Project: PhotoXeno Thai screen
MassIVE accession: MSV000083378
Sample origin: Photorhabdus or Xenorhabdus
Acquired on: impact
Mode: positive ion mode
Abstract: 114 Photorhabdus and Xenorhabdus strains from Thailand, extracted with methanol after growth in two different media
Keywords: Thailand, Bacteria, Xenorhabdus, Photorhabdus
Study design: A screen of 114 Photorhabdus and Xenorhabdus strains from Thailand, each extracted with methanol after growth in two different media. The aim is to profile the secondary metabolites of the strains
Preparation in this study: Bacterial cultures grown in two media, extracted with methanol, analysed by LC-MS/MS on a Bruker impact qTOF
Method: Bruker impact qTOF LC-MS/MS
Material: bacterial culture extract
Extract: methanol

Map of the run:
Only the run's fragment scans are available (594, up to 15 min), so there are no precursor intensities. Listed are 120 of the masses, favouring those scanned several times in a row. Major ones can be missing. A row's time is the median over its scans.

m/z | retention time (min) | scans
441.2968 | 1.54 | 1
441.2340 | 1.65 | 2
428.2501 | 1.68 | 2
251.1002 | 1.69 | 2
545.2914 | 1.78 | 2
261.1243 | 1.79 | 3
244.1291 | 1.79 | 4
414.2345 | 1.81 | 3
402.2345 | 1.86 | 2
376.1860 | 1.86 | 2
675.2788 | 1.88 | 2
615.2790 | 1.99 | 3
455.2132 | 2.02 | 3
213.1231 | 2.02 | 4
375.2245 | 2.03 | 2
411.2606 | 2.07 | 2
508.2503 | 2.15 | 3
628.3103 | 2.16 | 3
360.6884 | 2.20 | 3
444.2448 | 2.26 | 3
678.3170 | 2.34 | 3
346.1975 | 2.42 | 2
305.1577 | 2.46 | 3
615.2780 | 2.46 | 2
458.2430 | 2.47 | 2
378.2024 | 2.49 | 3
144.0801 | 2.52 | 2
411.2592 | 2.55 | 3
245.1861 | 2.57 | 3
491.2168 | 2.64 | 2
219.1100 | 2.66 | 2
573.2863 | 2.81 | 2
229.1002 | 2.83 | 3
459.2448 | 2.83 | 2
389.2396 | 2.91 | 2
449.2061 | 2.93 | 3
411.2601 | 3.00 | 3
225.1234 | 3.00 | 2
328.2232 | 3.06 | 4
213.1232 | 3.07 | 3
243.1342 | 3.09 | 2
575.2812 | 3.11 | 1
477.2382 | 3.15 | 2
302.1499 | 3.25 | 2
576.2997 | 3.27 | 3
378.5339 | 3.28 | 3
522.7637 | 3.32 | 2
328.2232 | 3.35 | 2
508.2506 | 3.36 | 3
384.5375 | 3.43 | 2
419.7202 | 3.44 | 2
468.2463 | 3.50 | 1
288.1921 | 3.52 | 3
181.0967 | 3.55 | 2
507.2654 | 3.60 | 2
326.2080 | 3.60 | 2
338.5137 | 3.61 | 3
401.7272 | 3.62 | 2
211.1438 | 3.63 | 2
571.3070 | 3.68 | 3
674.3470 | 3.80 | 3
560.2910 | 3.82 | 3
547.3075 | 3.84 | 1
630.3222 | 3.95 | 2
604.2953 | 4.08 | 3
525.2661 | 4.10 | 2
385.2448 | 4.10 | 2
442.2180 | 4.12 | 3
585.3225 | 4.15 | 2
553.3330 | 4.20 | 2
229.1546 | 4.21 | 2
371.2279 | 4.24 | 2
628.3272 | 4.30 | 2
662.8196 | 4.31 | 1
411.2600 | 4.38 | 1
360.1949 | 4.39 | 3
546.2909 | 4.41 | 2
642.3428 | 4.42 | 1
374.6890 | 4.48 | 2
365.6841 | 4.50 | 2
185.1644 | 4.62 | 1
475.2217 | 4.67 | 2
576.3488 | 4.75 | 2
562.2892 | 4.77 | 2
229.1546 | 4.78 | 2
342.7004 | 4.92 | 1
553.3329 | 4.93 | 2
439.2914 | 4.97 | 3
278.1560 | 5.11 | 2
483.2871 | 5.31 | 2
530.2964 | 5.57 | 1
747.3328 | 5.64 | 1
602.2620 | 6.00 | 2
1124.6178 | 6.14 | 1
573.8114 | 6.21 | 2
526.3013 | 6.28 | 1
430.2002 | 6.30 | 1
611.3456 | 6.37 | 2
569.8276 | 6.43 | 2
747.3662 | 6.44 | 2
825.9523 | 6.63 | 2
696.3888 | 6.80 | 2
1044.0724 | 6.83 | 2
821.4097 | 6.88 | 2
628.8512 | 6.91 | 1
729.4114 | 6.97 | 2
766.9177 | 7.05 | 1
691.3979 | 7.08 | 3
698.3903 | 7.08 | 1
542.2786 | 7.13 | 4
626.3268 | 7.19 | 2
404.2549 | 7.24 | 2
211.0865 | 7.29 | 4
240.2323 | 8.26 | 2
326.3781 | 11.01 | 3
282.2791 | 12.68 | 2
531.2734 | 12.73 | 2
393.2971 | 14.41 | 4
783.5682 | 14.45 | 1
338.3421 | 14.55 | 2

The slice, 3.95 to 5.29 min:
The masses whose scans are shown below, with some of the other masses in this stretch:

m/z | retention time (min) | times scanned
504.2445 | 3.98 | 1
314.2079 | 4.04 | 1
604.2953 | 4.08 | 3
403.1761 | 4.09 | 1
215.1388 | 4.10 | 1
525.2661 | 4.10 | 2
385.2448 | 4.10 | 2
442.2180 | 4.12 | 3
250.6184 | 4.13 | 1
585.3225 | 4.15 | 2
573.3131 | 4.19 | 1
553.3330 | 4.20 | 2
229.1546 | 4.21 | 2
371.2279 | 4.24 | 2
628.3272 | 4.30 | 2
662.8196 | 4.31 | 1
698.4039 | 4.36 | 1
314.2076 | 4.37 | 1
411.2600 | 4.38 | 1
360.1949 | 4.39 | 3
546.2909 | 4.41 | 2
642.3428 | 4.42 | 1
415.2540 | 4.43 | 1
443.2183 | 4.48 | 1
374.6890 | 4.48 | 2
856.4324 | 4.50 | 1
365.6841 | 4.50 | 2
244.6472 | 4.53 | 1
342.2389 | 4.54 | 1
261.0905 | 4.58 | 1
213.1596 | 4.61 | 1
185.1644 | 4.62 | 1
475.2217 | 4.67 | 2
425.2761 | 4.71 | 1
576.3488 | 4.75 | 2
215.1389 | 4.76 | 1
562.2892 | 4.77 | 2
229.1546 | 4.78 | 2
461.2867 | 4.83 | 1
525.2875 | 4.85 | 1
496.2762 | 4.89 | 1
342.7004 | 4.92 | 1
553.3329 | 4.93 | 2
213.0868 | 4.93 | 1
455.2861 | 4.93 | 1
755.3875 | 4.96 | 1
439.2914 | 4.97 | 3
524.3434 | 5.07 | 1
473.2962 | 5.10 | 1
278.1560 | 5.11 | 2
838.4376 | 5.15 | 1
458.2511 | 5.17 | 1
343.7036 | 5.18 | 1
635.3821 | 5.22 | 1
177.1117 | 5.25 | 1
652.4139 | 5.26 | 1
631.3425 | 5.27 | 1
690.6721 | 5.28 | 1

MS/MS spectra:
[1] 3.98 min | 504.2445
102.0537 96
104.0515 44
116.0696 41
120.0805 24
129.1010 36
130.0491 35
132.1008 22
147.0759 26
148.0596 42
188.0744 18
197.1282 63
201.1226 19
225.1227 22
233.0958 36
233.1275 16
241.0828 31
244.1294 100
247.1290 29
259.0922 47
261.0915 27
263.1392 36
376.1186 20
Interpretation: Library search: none. No formula scored well. By mass alone: 116.0696 C5H10NO2+, 102.0537 C4H8NO2+.

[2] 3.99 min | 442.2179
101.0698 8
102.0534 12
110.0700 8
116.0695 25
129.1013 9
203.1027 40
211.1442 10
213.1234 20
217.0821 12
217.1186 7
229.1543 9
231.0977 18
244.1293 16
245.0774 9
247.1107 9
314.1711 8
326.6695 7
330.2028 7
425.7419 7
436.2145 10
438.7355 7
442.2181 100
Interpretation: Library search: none. No formula scored well. By mass alone: 116.0695 C5H10NO2+, 102.0534 C4H8NO2+, 101.0698 C4H9N2O+.

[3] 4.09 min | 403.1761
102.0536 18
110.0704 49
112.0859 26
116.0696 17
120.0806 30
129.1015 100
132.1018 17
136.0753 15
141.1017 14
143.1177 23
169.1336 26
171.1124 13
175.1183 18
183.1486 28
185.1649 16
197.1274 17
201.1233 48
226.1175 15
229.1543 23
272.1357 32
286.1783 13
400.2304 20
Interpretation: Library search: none. No formula scored well. By mass alone: 116.0696 C5H10NO2+, 102.0536 C4H8NO2+.

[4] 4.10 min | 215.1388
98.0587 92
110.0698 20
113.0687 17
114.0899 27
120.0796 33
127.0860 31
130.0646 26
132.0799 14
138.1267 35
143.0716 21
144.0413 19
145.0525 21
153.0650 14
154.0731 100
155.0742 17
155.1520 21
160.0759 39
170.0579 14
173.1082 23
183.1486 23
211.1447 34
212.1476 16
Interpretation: Ion formula probably C10H19N2O3+. May be an in-source fragment.
Fragment ions: 98.0587 = C5H8NO+; 113.0687 = C5H9N2O+; 114.0899 = C6H12NO+; 127.0860 = C6H11N2O+ (C4H8O2 lost); 130.0646 = C9H8N+; 132.0799 = C9H10N+; 138.1267 = C9H16N+ (CH3NO3 lost); 153.0650 = C7H9N2O2+

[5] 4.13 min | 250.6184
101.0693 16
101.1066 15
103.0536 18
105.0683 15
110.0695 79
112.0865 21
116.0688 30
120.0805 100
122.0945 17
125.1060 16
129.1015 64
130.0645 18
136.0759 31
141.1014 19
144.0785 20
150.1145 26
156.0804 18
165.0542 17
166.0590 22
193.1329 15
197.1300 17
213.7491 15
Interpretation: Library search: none. No formula scored well.

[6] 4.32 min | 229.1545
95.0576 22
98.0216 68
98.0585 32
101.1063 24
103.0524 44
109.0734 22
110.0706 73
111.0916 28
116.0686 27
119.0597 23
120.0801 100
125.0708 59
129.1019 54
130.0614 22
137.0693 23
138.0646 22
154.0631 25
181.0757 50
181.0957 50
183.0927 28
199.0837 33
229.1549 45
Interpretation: Ion formula probably C11H21N2O3+. This ion alone may not settle the call.
Fragment ions: 98.0216 = C4H4NO2+; 98.0585 = C5H8NO+; 101.1063 = C5H13N2+; 103.0524 = C8H7+; 111.0916 = C6H11N2+; 116.0686 = C5H10NO2+; 119.0597 = C7H7N2+; 125.0708 = C6H9N2O+; 181.0957 = C9H13N2O2+

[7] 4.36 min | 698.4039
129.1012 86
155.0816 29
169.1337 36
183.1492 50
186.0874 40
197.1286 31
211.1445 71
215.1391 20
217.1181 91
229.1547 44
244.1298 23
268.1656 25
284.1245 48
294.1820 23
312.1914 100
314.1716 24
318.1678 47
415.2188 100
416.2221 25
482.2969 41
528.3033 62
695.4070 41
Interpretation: C32H56N7O10+; most likely C32H55N7O10 as [M+H]+. No structure assigned. Class: Polypeptides.
Fragment ions: 155.0816 = C7H11N2O2+; 169.1337 = C9H17N2O+; 186.0874 = C7H12N3O3+; 197.1286 = C10H17N2O2+

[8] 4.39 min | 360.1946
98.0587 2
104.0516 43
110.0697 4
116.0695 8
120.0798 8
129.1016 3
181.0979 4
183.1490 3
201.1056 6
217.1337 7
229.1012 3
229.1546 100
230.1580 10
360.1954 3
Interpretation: C16H30N3O4S+; most likely C16H29N3O4S as [M+H]+. No structure assigned.
Ranked candidates for C16H29N3O4S [M+H]+: Met-Pro-Ile, CCC(C)C(NC(=O)C1CCCN1C(=O)C(N)CCSC)C(=O)O 26%; Met-Pro-Leu, CSCCC(N)C(=O)N1CCCC1C(=O)NC(CC(C)C)C(=O)O 21%; none of these 53%
Fragment ions: 104.0516 = C4H10NS+; 116.0695 = C5H10NO2+; 201.1056 = C9H17N2OS+; 360.1954 = precursor

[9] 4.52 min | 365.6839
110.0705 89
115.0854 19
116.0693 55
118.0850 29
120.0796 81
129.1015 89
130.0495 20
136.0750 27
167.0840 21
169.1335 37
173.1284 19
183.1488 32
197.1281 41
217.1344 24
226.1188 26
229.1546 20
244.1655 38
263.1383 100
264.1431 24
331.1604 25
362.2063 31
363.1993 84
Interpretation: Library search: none. No formula scored well. By mass alone: 118.0850 C5H12NO2+, 116.0693 C5H10NO2+, 115.0854 C5H11N2O+.

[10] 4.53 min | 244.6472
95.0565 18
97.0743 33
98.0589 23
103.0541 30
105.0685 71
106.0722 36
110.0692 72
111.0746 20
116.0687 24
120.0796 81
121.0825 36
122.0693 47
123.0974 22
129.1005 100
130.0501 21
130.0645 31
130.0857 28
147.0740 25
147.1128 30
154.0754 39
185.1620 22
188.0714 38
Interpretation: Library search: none. No formula scored well.

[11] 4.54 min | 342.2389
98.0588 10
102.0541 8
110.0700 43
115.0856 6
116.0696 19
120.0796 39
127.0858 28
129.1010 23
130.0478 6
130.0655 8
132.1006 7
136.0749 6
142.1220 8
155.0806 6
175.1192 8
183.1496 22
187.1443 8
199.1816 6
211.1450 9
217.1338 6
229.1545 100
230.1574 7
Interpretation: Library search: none. No formula scored well. By mass alone: 116.0696 C5H10NO2+, 115.0856 C5H11N2O+, 102.0541 C4H8NO2+.

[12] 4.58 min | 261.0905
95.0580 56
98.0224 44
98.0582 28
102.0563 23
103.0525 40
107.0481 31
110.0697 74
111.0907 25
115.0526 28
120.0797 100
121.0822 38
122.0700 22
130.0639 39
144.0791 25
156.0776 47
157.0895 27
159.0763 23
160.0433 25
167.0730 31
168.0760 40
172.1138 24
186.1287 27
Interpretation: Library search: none. No formula scored well. By mass alone: 102.0563 C4H8NO2+.

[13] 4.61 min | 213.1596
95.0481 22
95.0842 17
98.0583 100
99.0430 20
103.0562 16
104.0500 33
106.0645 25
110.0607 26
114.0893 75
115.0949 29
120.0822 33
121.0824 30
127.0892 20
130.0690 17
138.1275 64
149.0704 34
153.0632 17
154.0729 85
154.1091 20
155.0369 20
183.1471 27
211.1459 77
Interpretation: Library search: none. No formula scored well. Precursor loses C2H5NO2 to 138.1275. By mass alone: 138.1275 C9H16N+.

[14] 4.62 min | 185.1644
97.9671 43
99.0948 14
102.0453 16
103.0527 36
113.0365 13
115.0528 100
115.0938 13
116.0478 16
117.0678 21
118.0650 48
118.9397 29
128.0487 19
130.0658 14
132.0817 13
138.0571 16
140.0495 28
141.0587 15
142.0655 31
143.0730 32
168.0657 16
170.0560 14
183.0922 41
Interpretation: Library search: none. No formula scored well.

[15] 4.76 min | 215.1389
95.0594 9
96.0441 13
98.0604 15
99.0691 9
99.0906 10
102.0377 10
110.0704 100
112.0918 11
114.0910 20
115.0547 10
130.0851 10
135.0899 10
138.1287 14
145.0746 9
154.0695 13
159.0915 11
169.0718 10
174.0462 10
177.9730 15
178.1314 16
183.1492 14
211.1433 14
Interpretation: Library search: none. Tentative formulas, best first: C10H19N2O3+, score 0.14. By mass alone: 138.1287 C9H16N+, 99.0906 C5H11N2+.

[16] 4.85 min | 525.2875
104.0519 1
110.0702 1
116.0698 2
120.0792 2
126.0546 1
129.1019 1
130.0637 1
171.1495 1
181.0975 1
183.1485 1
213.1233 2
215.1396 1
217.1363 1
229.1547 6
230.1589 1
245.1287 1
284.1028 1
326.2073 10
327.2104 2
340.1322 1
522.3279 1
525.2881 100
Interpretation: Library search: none. No formula scored well. By mass alone: 116.0698 C5H10NO2+.

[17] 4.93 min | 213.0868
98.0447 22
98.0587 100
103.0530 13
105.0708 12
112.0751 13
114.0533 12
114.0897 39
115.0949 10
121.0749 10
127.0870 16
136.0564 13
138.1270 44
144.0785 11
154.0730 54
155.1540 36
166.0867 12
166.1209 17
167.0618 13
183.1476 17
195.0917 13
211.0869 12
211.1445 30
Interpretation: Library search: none. No formula scored well. Precursor loses C3H2O3 to 127.0870.

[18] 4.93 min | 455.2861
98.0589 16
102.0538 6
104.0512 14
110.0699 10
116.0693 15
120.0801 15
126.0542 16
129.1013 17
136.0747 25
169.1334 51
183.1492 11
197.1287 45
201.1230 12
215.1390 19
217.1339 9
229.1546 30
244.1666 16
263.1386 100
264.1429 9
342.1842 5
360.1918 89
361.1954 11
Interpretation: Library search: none. Tentative formulas, best first: C27H39N2O4+, score 0.27. By mass alone: 116.0693 C5H10NO2+, 102.0538 C4H8NO2+.

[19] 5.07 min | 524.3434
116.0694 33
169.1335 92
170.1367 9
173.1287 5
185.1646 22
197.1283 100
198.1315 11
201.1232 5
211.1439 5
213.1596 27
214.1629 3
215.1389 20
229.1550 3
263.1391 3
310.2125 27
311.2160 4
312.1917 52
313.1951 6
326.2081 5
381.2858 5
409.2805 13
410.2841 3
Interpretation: [M+H]+ of C26H45N5O6; a weak lead is CC(C)CC(NC(=O)C(N)C(C)C)C(=O)N1CCCC1C(=O)NC(C(=O)N1CCCC1C(=O)O)C(C)C or something close to it. Class: Polypeptides.
Ranked candidates for C26H45N5O6 [M+H]+: CC(C)CC(NC(=O)C(N)C(C)C)C(=O)N1CCCC1C(=O)NC(C(=O)N1CCCC1C(=O)O)C(C)C 43%; CCC(C)C(NC(=O)C(N)C(C)C)C(=O)N1CCCC1C(=O)NC(C(=O)N1CCCC1C(=O)O)C(C)C (in silico) 5%; none of these 52%
Fragment ions: 116.0694 = C5H10NO2+; 169.1335 = C9H17N2O+; 173.1287 = C8H17N2O2+; 185.1646 = C10H21N2O+; 197.1283 = C10H17N2O2+; 201.1232 = C9H17N2O3+; 211.1439 = C11H19N2O2+; 213.1596 = C11H21N2O2+; 310.2125 = C16H28N3O3+; 312.1917 = C15H26N3O4+; 326.2081 = C16H28N3O4+; 409.2805 = C21H37N4O4+

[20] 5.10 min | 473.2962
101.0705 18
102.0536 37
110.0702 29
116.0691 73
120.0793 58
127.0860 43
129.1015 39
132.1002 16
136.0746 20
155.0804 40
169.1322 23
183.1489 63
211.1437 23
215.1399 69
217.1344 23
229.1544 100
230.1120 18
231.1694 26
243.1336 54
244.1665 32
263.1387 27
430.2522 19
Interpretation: Ion formula probably C22H41N4O7+.
Fragment ions: 101.0705 = C4H9N2O+; 102.0536 = C4H8NO2+; 110.0702 = C5H8N3+; 116.0691 = C5H10NO2+; 127.0860 = C6H11N2O+; 132.1002 = C6H14NO2+; 136.0746 = C8H10NO+; 155.0804 = C7H11N2O2+; 169.1322 = C9H17N2O+; 211.1437 = C11H19N2O2+; 217.1344 = C13H17N2O+; 230.1120 = C9H16N3O4+; 231.1694 = C11H23N2O3+; 430.2522 = C20H36N3O7+ (C2H5N lost)

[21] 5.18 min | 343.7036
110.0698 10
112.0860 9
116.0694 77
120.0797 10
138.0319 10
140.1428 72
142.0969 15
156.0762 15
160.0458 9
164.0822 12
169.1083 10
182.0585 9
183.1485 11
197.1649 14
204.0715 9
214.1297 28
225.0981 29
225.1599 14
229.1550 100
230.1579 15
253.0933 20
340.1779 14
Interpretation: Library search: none. No formula scored well. By mass alone: 140.1428 C9H18N+, 116.0694 C5H10NO2+.

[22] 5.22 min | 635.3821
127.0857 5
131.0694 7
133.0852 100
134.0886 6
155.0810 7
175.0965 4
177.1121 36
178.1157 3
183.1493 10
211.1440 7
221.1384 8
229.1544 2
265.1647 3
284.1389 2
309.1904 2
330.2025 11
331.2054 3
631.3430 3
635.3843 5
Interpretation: Tentatively HO-PEG14-OH, OCCOCCOCCOCCOCCOCCOCCOCCOCCOCCOCCOCCOCCOCCO (C28H58O15, [M+H]+). Class: Organooxygen compounds.
Ranked candidates for C28H58O15 [M+H]+: HO-PEG14-OH, OCCOCCOCCOCCOCCOCCOCCOCCOCCOCCOCCOCCOCCOCCO 57%; none of these 43%
Fragment ions: 131.0694 = C6H11O3+; 133.0852 = C6H13O3+; 175.0965 = C8H15O4+; 177.1121 = C8H17O4+; 221.1384 = C10H21O5+; 635.3843 = precursor

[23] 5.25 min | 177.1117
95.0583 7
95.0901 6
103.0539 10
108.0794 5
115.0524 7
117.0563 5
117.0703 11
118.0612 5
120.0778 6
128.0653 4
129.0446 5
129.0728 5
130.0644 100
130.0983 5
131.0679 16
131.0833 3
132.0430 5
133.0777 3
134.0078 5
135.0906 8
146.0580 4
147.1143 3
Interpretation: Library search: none. Tentative formulas, best first: C9H13N4+, score 0.53. If C9H13N4+: peaks explained: 135.0906 C8H11N2+, 108.0794 C7H10N+, 95.0583 C5H7N2+.

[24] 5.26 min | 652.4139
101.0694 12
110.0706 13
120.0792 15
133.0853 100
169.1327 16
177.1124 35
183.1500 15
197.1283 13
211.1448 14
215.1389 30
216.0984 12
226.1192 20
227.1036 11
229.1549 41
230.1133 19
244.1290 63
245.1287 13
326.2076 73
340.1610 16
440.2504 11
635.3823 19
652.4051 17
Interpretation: Ion formula probably C28H62NO15+. A better scan would help confirm this.
Fragment ions: 133.0853 = C6H13O3+; 177.1124 = C8H17O4+; 211.1448 = C16H19+; 227.1036 = C15H15O2+; 245.1287 = C19H17+; 326.2076 = C21H28NO2+; 340.1610 = C13H26NO9+; 635.3823 = C28H59O15+ (NH3 lost); 652.4051 = precursor

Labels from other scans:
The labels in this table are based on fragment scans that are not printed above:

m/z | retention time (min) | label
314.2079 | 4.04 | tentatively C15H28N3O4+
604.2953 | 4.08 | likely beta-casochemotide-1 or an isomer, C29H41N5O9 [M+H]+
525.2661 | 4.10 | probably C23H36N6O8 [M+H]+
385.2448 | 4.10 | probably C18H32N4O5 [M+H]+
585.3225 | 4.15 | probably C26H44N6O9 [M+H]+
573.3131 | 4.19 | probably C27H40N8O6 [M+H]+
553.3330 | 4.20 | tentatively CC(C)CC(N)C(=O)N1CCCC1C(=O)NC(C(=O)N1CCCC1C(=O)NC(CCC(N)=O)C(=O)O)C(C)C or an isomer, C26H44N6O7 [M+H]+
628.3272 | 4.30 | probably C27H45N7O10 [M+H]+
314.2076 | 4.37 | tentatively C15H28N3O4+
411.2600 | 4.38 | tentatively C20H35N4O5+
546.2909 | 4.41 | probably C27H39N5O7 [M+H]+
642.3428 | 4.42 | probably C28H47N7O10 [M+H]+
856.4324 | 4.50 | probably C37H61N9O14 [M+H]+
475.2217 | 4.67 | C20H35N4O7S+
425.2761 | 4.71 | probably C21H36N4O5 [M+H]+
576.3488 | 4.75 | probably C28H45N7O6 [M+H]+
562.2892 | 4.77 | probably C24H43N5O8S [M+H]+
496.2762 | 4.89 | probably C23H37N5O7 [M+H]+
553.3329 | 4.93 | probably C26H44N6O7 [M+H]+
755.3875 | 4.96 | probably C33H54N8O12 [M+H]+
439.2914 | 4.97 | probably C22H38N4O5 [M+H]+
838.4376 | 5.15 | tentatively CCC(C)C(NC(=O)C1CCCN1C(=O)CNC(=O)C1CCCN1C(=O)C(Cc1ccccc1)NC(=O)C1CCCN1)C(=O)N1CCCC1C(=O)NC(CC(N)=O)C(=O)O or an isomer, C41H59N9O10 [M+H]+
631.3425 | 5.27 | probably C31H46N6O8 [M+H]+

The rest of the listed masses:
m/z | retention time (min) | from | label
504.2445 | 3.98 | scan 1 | unlabelled
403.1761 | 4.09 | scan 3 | unlabelled
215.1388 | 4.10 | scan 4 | tentatively C10H19N2O3+
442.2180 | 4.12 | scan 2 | unlabelled
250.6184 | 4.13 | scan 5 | unlabelled
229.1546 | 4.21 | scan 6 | tentatively C11H21N2O3+
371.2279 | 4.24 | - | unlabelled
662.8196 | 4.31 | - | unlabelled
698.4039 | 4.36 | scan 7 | probably C32H55N7O10 [M+H]+
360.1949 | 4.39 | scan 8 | probably C16H29N3O4S [M+H]+
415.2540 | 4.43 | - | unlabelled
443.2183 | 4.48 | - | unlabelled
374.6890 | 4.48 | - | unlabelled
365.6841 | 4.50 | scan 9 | unlabelled
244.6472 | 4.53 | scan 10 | unlabelled
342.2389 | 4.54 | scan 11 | unlabelled
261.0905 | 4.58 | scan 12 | unlabelled
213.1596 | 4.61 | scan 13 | unlabelled
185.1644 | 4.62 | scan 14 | unlabelled
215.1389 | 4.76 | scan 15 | unlabelled
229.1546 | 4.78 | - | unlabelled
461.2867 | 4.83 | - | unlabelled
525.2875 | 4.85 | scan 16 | unlabelled
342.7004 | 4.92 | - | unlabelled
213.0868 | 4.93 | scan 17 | unlabelled
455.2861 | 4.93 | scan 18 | unlabelled
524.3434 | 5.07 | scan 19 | tentatively CC(C)CC(NC(=O)C(N)C(C)C)C(=O)N1CCCC1C(=O)NC(C(=O)N1CCCC1C(=O)O)C(C)C or an isomer, C26H45N5O6 [M+H]+
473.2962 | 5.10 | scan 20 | tentatively C22H41N4O7+
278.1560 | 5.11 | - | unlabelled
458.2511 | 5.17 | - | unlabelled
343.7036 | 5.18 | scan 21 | unlabelled
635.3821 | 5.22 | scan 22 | tentatively HO-PEG14-OH, C28H58O15 [M+H]+, usually a lab contaminant
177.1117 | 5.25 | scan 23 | unlabelled
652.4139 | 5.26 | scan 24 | tentatively C28H62NO15+
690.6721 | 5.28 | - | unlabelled